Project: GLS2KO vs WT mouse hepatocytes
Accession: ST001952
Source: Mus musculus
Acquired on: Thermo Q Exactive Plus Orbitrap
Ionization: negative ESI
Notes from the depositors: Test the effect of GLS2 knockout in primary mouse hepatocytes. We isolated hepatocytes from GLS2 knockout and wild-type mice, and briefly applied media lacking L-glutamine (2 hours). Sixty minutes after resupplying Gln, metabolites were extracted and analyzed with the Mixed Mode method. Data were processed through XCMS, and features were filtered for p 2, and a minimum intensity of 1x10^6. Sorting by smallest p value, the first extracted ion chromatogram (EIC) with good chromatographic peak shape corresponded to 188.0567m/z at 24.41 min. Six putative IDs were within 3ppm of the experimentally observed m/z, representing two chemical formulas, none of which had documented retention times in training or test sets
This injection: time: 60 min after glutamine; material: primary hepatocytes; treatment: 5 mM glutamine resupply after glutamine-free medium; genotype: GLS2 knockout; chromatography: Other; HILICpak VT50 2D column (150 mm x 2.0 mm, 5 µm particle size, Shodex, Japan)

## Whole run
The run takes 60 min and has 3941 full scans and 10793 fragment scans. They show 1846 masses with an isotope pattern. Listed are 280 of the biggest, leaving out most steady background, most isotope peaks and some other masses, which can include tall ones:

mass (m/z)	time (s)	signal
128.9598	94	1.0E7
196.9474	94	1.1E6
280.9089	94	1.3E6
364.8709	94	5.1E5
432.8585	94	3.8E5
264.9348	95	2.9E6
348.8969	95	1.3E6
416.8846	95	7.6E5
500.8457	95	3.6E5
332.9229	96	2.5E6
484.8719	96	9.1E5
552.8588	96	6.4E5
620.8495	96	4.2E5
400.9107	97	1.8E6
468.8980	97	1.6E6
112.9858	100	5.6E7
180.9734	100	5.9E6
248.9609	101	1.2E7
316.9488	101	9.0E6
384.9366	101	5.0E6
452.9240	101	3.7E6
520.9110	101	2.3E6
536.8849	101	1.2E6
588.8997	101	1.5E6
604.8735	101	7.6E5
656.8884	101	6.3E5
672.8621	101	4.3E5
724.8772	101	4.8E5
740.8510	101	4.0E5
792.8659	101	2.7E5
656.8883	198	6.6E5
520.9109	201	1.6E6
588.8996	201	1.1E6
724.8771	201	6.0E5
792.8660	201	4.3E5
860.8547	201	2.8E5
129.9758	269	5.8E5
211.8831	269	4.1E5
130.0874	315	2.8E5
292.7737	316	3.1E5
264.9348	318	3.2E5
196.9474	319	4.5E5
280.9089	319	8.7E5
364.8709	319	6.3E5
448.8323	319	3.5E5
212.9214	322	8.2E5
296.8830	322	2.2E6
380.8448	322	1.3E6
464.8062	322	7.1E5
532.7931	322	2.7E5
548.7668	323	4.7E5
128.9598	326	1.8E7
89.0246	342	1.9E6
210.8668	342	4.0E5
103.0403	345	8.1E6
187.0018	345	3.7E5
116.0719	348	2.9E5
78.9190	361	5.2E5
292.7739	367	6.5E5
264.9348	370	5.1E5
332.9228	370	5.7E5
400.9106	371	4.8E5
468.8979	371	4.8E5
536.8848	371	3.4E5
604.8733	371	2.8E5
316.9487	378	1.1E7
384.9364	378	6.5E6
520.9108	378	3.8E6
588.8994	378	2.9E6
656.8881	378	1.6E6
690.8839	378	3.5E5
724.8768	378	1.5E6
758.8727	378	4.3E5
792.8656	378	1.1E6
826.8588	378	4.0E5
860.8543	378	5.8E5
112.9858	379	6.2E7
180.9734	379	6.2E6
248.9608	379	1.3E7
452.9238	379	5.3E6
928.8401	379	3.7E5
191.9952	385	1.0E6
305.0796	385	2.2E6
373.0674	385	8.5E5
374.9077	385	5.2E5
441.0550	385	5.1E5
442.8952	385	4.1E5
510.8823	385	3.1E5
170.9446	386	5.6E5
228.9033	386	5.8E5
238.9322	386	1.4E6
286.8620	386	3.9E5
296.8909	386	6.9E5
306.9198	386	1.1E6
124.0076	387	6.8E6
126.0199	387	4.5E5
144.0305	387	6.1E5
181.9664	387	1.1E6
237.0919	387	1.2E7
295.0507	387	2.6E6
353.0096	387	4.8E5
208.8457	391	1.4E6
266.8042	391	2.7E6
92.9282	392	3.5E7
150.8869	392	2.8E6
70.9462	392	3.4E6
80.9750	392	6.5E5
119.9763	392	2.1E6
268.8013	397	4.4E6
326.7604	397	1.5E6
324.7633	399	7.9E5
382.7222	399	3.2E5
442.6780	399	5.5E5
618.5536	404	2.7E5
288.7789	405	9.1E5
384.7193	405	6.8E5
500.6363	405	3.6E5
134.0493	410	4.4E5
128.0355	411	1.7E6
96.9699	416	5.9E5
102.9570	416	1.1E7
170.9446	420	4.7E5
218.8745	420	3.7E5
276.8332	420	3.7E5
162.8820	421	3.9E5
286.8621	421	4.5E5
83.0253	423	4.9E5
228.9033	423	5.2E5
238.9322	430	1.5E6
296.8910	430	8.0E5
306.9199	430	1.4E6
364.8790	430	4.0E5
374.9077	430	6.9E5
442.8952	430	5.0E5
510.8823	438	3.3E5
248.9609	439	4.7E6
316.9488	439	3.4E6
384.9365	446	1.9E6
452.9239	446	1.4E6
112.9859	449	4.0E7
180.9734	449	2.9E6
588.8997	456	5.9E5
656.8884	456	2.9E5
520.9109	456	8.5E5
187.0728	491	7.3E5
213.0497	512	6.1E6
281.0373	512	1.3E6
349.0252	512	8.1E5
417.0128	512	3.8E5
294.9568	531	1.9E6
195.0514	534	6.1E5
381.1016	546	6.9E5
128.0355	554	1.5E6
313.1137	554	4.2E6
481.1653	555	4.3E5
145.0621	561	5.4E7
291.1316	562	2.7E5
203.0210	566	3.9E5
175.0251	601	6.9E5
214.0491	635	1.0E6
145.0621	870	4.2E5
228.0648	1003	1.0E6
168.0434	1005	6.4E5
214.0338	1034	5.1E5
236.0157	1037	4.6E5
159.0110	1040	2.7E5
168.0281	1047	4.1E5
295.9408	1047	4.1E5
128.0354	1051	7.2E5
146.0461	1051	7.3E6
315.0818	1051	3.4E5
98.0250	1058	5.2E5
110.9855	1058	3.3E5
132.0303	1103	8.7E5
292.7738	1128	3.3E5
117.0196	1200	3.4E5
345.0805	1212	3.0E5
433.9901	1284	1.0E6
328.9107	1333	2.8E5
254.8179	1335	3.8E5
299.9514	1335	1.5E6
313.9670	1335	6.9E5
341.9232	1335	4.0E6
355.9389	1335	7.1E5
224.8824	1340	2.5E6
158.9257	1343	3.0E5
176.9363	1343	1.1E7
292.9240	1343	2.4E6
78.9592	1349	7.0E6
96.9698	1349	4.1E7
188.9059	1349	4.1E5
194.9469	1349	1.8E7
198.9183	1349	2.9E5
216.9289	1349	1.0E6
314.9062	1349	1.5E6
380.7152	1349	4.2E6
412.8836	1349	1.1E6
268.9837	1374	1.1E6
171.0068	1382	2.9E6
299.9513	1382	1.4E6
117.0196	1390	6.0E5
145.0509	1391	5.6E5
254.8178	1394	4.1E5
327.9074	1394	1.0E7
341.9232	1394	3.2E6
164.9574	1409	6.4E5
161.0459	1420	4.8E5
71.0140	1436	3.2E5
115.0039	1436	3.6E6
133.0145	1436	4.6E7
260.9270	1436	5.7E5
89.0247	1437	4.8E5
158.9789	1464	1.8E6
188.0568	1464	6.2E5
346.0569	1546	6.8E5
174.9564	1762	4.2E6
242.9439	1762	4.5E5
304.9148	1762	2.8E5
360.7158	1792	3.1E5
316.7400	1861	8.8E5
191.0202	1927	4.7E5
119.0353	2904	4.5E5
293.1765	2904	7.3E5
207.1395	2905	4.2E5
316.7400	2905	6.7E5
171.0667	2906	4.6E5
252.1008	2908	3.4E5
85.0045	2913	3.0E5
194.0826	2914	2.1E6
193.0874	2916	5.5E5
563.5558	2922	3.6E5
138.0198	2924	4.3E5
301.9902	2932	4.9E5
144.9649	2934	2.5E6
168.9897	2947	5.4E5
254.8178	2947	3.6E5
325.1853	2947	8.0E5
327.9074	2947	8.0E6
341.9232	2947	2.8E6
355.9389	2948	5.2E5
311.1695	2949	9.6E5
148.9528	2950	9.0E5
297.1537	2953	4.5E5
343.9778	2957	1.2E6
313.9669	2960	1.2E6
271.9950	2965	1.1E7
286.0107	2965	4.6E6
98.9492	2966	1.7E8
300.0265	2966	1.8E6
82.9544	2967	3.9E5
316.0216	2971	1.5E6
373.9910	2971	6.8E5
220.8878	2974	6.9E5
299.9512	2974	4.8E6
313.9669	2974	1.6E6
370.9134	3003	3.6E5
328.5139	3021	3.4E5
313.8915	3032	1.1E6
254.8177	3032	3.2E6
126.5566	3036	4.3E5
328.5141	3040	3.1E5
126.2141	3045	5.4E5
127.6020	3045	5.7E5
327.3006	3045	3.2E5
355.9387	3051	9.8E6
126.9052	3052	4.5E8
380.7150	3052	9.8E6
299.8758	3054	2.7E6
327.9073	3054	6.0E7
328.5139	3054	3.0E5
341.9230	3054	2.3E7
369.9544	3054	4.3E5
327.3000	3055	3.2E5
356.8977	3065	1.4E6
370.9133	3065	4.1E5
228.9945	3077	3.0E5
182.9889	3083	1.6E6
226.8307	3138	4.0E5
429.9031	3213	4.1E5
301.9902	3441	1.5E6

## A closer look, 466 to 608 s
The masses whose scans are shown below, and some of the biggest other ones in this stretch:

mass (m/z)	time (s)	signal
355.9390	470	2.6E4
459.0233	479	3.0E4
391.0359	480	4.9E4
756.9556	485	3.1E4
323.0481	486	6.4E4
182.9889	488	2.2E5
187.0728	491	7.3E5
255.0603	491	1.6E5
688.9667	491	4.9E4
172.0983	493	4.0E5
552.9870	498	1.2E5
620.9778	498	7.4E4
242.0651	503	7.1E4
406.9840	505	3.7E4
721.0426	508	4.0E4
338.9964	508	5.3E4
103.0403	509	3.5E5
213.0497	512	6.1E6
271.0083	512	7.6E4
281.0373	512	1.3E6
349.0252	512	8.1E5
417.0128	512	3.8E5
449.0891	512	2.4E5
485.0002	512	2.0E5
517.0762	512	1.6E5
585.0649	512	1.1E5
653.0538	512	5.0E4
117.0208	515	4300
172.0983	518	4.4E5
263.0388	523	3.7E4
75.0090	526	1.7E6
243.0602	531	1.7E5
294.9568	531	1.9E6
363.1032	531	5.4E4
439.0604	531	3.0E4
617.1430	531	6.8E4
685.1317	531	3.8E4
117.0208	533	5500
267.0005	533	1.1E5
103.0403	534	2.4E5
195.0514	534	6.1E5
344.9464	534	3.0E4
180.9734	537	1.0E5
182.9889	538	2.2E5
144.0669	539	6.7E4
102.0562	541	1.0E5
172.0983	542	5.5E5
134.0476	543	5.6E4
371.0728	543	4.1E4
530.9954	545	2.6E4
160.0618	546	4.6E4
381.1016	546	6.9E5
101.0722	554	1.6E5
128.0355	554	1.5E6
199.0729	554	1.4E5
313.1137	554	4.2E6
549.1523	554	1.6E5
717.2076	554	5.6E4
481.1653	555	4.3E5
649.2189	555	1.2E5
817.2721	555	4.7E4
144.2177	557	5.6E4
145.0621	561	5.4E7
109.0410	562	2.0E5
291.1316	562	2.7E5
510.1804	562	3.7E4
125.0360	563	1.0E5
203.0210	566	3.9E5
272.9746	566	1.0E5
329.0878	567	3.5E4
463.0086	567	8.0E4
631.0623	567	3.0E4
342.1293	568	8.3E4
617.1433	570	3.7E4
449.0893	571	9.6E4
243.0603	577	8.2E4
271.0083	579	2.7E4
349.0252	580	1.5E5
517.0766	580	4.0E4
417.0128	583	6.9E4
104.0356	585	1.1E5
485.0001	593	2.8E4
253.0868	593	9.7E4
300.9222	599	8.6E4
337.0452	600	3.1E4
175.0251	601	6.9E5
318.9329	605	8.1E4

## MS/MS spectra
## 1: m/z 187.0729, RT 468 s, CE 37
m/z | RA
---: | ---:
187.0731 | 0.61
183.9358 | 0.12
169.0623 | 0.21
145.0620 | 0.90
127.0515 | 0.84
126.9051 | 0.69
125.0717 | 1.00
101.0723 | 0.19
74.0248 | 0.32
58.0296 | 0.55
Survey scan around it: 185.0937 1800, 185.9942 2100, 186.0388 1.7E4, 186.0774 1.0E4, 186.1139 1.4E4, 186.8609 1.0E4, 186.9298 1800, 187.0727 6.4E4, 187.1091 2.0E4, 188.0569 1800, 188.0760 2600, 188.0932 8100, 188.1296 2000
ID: Tentative: Aceglutamide (C7H12N2O4, [M-H]-), CC(=O)NC(CCC(N)=O)C(=O)O, or a close isomer.
Annotated peaks: 58.0296: C2H4NO- loss of C5H7NO3; 101.0723: C4H9N2O- loss of C3H2O3; 125.0717: C6H9N2O- loss of CH2O3; 127.0515: C5H7N2O2- loss of C2H4O2; 145.0620: C5H9N2O3- loss of C2H2O; 169.0623: C7H9N2O3- loss of H2O; 187.0731: precursor

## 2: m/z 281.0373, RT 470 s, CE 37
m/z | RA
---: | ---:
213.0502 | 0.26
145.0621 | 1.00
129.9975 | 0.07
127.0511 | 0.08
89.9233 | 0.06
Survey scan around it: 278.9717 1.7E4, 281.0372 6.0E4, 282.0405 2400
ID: Formula candidates: C8H14N2O5PS- 0.17.

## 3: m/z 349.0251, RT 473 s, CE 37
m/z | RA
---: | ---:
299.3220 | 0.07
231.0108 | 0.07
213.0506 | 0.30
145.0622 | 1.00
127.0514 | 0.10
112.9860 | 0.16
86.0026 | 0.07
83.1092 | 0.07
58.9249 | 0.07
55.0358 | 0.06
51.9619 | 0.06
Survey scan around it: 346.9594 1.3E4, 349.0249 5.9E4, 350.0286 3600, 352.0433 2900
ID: Unknown.

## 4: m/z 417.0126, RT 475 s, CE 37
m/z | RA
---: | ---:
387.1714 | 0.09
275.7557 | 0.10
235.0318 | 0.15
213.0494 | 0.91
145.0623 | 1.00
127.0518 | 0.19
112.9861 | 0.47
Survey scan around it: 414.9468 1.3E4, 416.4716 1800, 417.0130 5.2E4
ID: Not annotated.

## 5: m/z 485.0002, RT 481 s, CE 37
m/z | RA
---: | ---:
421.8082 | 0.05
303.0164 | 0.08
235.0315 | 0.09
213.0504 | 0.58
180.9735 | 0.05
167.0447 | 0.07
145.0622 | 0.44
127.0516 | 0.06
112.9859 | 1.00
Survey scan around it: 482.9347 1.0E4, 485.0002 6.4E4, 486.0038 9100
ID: No annotation.

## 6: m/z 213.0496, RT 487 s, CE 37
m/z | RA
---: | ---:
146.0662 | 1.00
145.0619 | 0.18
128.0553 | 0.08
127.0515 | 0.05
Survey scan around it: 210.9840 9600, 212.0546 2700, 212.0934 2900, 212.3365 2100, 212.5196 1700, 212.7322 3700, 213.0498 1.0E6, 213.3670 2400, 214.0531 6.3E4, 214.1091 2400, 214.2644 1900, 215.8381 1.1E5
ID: Ion formula probably C6H10N2NaO5-. Another ion of the same compound would help confirm this. Much of the strong signal is not assigned to this ion.

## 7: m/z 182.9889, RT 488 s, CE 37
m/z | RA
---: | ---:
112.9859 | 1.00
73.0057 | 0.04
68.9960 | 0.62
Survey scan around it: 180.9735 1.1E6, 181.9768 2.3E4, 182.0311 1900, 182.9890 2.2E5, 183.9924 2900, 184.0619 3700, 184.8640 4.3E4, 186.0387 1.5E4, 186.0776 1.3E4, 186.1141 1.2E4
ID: Ion formula C3HF6O2-; adduct and structure open.
Annotated peaks: 68.9960: CF3- loss of C2HF3O2; 112.9859: C2F3O2- loss of CHF3

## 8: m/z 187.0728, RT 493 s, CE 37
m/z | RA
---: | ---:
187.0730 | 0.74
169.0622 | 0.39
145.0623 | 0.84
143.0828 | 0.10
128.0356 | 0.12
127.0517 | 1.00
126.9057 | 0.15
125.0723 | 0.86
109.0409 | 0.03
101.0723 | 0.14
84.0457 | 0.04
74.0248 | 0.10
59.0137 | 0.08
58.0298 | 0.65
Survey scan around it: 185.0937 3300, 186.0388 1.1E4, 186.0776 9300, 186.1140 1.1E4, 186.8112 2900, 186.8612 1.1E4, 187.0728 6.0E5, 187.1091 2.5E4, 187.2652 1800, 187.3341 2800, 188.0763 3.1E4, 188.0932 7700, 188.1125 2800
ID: C7H12N2O4, seen as [M-H]-. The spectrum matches Aceglutamide, CC(=O)NC(CCC(N)=O)C(=O)O (MSI level 2).
Annotated peaks: 58.0298: C2H4NO- loss of C5H7NO3; 84.0457: C4H6NO- loss of C3H5NO3; 101.0723: C4H9N2O- loss of C3H2O3; 109.0409: C5H5N2O- loss of C2H6O3; 125.0723: C6H9N2O- loss of CH2O3; 127.0517: C5H7N2O2- loss of C2H4O2; 128.0356: C5H6NO3- loss of C2H5NO; 143.0828: C6H11N2O2- loss of CO2; 145.0623: C5H9N2O3- loss of C2H2O; 169.0622: C7H9N2O3- loss of H2O; 187.0730: precursor

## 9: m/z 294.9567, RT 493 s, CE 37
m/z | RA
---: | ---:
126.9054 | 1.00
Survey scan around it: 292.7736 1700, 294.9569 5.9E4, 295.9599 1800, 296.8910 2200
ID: Likely inorganic or metal-containing ion.

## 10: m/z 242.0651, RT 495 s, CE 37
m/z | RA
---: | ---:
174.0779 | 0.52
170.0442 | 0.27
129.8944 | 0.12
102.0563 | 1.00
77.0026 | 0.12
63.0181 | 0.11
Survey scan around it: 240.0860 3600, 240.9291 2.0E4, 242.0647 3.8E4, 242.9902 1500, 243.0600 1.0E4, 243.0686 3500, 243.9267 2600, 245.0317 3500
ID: No confident match or formula.

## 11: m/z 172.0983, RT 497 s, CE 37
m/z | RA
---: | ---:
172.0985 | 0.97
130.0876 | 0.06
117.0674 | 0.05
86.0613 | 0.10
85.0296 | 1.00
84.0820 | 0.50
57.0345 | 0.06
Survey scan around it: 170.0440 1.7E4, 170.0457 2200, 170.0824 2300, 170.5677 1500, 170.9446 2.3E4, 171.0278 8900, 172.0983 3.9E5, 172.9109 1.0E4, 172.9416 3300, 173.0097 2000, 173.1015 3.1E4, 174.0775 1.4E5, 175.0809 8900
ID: C8H14NO3-; most likely C8H15NO3 as [M-H]-. No structure assigned.
Annotated peaks: 57.0345: C3H5O- loss of C5H9NO2; 84.0820: C5H10N- loss of C3H4O3; 85.0296: C4H5O2- loss of C4H9NO; 86.0613: C4H8NO- loss of C4H6O2; 130.0876: C6H12NO2- loss of C2H2O; 172.0985: precursor
Possible structures for C8H15NO3 [M-H]- (probability): CC(C)(C(=O)O)N1CCOCC1, p=0.33; other, p=0.67

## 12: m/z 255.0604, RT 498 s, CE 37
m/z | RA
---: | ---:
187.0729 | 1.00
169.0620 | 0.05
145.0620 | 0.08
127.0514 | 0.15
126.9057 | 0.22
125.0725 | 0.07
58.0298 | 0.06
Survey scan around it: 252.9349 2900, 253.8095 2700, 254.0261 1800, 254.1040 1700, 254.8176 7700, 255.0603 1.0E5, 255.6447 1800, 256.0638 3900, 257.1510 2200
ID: Appears at about the same time as scan 8, and together they fit one molecule, C7H12N2O4, as [M-H]- there and [M-H+HCOONa]- here. [M-H+HCOONa]- of C7H12N2O4, probably Aceglutamide, CC(=O)NC(CCC(N)=O)C(=O)O. Another ion of the same compound would help confirm this.
Annotated peaks: 58.0298: C2H4NO- loss of C6H8NNaO5; 125.0725: C6H9N2O- loss of C2H3NaO5; 127.0514: C5H7N2O2- loss of C3H5NaO4; 145.0620: C5H9N2O3- (*NC(CCC(N)=O)C(=O)O); 169.0620: C7H9N2O3- (*C(=O)C(CCC(N)=O)NC(C)=O); 187.0729: C7H11N2O4- loss of CHNaO2

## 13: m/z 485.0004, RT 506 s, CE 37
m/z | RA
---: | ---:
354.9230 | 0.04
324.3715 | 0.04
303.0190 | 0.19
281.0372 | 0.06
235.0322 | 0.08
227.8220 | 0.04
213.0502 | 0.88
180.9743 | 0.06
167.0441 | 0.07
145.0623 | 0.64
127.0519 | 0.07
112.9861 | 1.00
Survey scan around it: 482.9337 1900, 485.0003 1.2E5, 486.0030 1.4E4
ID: No confident match or formula.

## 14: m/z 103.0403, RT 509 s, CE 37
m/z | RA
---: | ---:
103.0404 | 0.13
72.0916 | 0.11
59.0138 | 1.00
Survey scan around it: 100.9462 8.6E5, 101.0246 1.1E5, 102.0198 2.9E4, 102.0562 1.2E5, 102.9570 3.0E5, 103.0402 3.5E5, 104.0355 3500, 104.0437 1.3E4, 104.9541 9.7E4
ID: Ion formula C4H7O3-; adduct and structure open. A better scan would help confirm this.
Annotated peaks: 59.0138: C2H3O2- loss of C2H4O; 103.0404: precursor

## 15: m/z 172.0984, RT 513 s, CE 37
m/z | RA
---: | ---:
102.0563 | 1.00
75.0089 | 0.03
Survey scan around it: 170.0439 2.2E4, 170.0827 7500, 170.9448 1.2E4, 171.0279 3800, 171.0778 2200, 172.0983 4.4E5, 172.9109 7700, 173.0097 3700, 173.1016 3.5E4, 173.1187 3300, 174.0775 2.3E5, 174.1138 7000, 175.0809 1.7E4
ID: C8H14NO3-; most likely C8H15NO3 as [M-H]-. No structure assigned.
Annotated peaks: 102.0563: C4H8NO2- loss of C4H6O

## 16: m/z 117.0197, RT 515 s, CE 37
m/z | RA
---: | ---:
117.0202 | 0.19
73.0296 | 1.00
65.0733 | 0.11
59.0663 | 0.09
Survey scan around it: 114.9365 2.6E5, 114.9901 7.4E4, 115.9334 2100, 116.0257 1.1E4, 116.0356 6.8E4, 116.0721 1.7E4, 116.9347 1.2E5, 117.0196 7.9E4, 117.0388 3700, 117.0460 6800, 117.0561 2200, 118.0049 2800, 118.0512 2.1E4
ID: C4H5O4-; most likely C4H6O4 as [M-H]-. No structure assigned.
Annotated peaks: 73.0296: C3H5O2- loss of CO2; 117.0202: precursor
Possible structures for C4H6O4 [M-H]- (probability): Succinic acid, O=C(O)CCC(=O)O, p=0.42; CC(O)C(=O)C(=O)O, p=0.05; Methylmalonic acid, CC(C(=O)O)C(=O)O, p=0.05; other, p=0.48

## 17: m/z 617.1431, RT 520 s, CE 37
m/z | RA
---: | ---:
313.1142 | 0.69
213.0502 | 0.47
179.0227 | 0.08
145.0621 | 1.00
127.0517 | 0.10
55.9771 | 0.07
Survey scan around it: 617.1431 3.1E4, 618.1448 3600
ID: Formula candidates: C31H25N2O12- 0.28.

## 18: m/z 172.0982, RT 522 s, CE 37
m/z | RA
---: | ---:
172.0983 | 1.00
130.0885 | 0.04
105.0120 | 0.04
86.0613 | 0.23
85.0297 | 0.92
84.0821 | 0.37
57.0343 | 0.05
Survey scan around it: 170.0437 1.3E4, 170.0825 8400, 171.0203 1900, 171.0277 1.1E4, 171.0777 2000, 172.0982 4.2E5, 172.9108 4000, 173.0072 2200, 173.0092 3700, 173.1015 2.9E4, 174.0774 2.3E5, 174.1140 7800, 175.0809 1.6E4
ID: Ion formula C8H14NO3-; adduct and structure open.
Annotated peaks: 57.0343: C3H5O- loss of C5H9NO2; 84.0821: C5H10N- loss of C3H4O3; 85.0297: C4H5O2- loss of C4H9NO; 86.0613: C4H8NO- loss of C4H6O2; 130.0885: C6H12NO2- loss of C2H2O; 172.0983: precursor

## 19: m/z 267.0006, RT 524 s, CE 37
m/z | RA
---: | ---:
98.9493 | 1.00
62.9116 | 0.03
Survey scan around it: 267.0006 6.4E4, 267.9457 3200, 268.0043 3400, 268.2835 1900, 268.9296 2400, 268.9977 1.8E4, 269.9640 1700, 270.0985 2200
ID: Likely inorganic or metal-containing ion.

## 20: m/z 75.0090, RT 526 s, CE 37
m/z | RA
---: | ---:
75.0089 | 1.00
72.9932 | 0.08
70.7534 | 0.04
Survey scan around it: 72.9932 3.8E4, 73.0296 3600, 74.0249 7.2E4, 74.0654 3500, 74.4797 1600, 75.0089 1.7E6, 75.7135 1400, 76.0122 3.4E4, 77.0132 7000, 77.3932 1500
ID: Ion formula probably C2H3O3-. May be an in-source fragment.

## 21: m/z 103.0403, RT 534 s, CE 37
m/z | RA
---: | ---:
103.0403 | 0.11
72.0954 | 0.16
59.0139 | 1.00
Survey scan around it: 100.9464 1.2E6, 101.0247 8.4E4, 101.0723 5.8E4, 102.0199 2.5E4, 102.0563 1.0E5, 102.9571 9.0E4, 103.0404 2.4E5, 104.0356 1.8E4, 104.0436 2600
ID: Ion formula C4H7O3-; adduct and structure open.
Annotated peaks: 59.0139: C2H3O2- loss of C2H4O; 103.0403: precursor

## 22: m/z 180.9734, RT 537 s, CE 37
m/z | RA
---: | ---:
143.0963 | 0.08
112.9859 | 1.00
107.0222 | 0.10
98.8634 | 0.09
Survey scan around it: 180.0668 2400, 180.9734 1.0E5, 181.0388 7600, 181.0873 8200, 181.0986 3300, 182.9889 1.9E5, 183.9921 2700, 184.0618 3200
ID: Likely inorganic or metal-containing ion.

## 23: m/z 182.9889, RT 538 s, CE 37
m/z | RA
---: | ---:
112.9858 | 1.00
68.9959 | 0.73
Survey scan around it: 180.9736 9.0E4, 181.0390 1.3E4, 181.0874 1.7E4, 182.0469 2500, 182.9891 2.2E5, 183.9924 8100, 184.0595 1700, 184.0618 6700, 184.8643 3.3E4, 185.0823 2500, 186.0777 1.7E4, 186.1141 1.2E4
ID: Ion formula probably C3HF6O2-.
Annotated peaks: 68.9959: CF3- loss of C2HF3O2; 112.9858: C2F3O2- loss of CHF3

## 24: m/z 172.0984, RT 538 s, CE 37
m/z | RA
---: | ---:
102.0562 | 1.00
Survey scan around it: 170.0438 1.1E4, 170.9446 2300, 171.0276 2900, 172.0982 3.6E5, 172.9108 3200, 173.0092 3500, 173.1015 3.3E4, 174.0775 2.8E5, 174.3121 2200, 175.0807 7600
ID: C8H14NO3-; most likely C8H15NO3 as [M-H]-. No structure assigned. Class: Carboxylic acids and derivatives.
Annotated peaks: 102.0562: C4H8NO2- loss of C4H6O

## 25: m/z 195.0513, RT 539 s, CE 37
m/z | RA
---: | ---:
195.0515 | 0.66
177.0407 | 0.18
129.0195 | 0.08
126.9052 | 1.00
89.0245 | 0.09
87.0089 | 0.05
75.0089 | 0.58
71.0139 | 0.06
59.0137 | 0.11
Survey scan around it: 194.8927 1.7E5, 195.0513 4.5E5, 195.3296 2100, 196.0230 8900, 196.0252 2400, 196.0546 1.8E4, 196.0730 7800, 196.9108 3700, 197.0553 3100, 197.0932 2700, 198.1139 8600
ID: Ion formula C6H11O7-; adduct and structure open.

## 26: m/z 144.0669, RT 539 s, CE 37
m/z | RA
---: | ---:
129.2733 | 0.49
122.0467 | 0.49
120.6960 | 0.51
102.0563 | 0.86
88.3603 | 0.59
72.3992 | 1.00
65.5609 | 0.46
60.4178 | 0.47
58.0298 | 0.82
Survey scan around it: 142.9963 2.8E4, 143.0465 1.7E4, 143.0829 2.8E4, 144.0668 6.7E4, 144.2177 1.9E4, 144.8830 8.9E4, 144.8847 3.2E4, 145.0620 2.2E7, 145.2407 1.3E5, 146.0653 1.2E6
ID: C6H10NO3-; most likely C6H11NO3 as [M-H]-. No structure assigned. Much of the strong signal is not assigned to this ion.

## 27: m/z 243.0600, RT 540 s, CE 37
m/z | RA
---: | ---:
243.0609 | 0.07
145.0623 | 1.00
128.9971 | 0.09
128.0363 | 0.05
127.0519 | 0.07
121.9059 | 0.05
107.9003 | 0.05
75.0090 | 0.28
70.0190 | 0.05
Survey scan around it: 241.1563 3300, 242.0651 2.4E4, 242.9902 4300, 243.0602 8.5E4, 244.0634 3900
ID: Unassigned.

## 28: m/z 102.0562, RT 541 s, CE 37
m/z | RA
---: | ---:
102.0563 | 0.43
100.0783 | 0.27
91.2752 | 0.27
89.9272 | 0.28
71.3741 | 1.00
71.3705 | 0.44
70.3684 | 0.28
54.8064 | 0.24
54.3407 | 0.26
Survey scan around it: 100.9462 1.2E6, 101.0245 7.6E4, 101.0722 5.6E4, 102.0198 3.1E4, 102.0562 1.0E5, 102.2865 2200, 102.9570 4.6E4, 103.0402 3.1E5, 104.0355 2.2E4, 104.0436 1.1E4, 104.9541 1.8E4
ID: Ion formula C4H8NO2-; adduct and structure open. May be an in-source fragment. Much of the strong signal is not assigned to this ion.

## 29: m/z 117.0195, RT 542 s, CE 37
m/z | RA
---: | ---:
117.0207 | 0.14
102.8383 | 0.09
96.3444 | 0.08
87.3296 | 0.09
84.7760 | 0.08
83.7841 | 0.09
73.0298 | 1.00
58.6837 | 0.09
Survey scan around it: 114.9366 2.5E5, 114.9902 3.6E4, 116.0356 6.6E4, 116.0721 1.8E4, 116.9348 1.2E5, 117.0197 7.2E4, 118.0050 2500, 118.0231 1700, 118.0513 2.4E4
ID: C4H5O4-; most likely C4H6O4 as [M-H]-. No structure assigned. A better scan would help confirm this. The spectrum may be mixed.
Annotated peaks: 73.0298: C3H5O2- loss of CO2; 117.0207: precursor
Possible structures for C4H6O4 [M-H]- (probability): Succinic acid, O=C(O)CCC(=O)O, p=0.32; 2-(2-hydroxyoxiran-2-yl)acetic acid, O=C(O)CC1(O)CO1, p=0.07; CC(O)C(=O)C(=O)O, p=0.05; other, p=0.56

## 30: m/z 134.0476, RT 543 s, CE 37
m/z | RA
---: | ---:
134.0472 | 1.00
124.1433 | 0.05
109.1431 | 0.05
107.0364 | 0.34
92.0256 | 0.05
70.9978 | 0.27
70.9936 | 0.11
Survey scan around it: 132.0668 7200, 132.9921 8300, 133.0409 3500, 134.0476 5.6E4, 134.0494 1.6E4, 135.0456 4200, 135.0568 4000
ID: Tentatively Adenine, Nc1nc[nH]c2ncnc1-2 or a related isomer (C5H5N5, [M-H]-).

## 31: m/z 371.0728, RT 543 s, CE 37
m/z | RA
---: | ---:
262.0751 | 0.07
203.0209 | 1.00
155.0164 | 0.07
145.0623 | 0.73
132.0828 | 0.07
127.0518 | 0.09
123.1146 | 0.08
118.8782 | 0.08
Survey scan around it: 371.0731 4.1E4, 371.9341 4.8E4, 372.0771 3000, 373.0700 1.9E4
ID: No annotation.

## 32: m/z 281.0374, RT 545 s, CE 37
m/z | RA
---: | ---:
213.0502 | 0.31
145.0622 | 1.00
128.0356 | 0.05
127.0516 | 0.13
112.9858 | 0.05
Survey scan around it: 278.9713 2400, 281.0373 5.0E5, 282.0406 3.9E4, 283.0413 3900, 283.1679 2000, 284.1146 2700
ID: Not annotated.

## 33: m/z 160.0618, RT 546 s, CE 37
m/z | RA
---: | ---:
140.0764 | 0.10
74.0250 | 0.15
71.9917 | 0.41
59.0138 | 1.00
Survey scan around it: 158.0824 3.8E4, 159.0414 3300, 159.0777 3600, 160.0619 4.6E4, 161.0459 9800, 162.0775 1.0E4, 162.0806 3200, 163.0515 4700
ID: Ion formula C6H10NO4-; adduct and structure open.
Annotated peaks: 59.0138: C2H3O2- loss of C4H7NO2; 74.0250: C2H4NO2- loss of C4H6O2

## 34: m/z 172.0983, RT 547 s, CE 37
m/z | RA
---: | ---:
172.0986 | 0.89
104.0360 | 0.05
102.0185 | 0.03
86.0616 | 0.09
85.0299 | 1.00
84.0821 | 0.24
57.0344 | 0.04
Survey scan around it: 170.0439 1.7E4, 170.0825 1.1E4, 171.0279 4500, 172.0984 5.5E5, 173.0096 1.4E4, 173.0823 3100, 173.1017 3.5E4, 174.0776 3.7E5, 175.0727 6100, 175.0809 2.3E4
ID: C8H14NO3-; most likely C8H15NO3 as [M-H]-. No structure assigned.
Annotated peaks: 57.0344: C3H5O- loss of C5H9NO2; 84.0821: C5H10N- loss of C3H4O3; 85.0299: C4H5O2- loss of C4H9NO; 86.0616: C4H8NO- loss of C4H6O2; 104.0360: C3H6NO3- loss of C5H8; 172.0986: precursor
Possible structures for C8H15NO3 [M-H]- (probability): CC(C)(C(=O)O)N1CCOCC1, p=0.33; other, p=0.67

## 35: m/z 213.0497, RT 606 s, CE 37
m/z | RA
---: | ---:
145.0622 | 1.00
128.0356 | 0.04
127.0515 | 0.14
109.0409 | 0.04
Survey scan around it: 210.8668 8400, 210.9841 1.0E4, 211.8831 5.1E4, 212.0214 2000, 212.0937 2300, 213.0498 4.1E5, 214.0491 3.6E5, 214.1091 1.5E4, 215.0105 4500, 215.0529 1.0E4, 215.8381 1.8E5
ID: Ion formula C6H10N2NaO5-; adduct and structure open. Another ion of the same compound would help confirm this.
Annotated peaks: 127.0515: C5H7N2O2- loss of CH3NaO3; 128.0356: C5H6NO3- loss of CH4NNaO2; 145.0622: C5H9N2O3- loss of CHNaO2

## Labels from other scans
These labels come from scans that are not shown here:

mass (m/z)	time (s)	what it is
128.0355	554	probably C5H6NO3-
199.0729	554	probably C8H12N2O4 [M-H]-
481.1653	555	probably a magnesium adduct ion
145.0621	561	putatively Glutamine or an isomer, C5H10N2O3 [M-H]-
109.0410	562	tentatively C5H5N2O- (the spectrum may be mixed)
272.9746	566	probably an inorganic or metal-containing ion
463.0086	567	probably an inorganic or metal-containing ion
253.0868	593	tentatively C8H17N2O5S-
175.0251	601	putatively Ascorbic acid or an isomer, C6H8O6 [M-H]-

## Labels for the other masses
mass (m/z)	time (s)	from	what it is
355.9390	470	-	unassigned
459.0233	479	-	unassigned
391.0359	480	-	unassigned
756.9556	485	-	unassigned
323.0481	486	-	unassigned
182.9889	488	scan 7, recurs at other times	C3HF6O2- (perhaps background, or a peak's tail)
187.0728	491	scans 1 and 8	putatively Aceglutamide, C7H12N2O4 [M-H]-
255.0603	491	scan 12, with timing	probably [M-H+HCOONa]- of the molecule that gives 187.0728 (putatively Aceglutamide)
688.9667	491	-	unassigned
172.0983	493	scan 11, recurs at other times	probably C8H15NO3 [M-H]- (perhaps background, or a peak's tail)
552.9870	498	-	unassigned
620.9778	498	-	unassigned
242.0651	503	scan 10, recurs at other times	unassigned (perhaps background, or a peak's tail)
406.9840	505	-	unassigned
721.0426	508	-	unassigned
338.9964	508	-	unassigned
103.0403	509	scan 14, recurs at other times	probably C4H7O3- (perhaps background, or a peak's tail)
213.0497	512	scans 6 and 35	tentatively C6H10N2NaO5- (the spectrum may be mixed)
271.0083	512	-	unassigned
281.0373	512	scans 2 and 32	unassigned
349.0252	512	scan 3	unassigned
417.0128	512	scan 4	unassigned
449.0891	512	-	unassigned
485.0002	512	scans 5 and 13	unassigned
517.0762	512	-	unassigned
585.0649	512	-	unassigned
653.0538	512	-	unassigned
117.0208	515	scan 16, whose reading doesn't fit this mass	unassigned
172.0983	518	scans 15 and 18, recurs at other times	probably C8H15NO3 [M-H]- (perhaps background, or a peak's tail)
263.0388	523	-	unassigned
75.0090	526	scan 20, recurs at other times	tentatively C2H3O3- (perhaps background, or a peak's tail)
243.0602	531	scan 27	unassigned
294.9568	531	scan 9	probably an inorganic or metal-containing ion
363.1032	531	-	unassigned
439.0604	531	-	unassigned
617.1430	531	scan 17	unassigned
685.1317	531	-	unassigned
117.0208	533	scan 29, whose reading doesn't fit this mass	unassigned
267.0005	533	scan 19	probably an inorganic or metal-containing ion
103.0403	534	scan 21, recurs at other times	C4H7O3- (perhaps background, or a peak's tail)
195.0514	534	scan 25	probably C6H11O7-
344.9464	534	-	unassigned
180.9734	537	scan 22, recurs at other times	probably an inorganic or metal-containing ion (perhaps background, or a peak's tail)
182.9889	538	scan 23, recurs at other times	tentatively C3HF6O2- (perhaps background, or a peak's tail)
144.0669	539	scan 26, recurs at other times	probably C6H11NO3 [M-H]- (the spectrum may be mixed) (perhaps background, or a peak's tail)
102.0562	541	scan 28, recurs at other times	probably C4H8NO2- (the spectrum may be mixed) (perhaps background, or a peak's tail)
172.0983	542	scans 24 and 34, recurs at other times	probably C8H15NO3 [M-H]- (perhaps background, or a peak's tail)
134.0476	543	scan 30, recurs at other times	tentatively Adenine or an isomer, C5H5N5 [M-H]- (perhaps background, or a peak's tail)
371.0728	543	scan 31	unassigned
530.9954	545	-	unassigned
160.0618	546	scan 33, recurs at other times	C6H10NO4- (perhaps background, or a peak's tail)
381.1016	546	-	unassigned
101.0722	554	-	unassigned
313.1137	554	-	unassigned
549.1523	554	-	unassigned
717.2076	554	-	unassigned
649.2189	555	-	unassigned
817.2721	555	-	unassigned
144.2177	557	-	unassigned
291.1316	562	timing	probably [2M-H]- of the molecule that gives 145.0621 (putatively Glutamine or an isomer)
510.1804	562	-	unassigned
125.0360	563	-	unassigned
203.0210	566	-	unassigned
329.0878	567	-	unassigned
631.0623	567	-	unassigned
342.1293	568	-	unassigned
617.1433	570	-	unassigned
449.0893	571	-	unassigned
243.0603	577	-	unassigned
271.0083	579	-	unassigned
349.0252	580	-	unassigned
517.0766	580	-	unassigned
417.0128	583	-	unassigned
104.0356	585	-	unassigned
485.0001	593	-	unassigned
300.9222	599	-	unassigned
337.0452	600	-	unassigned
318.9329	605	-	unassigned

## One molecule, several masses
- At 491 s, 2 masses probably come from one molecule, putatively Aceglutamide (C7H12N2O4): 187.0728 [M-H]- and 255.0603 [M-H+HCOONa]-.
- At 561 s, 2 masses probably come from one molecule, putatively Glutamine or an isomer (C5H10N2O3): 145.0621 [M-H]- and 291.1316 [2M-H]-.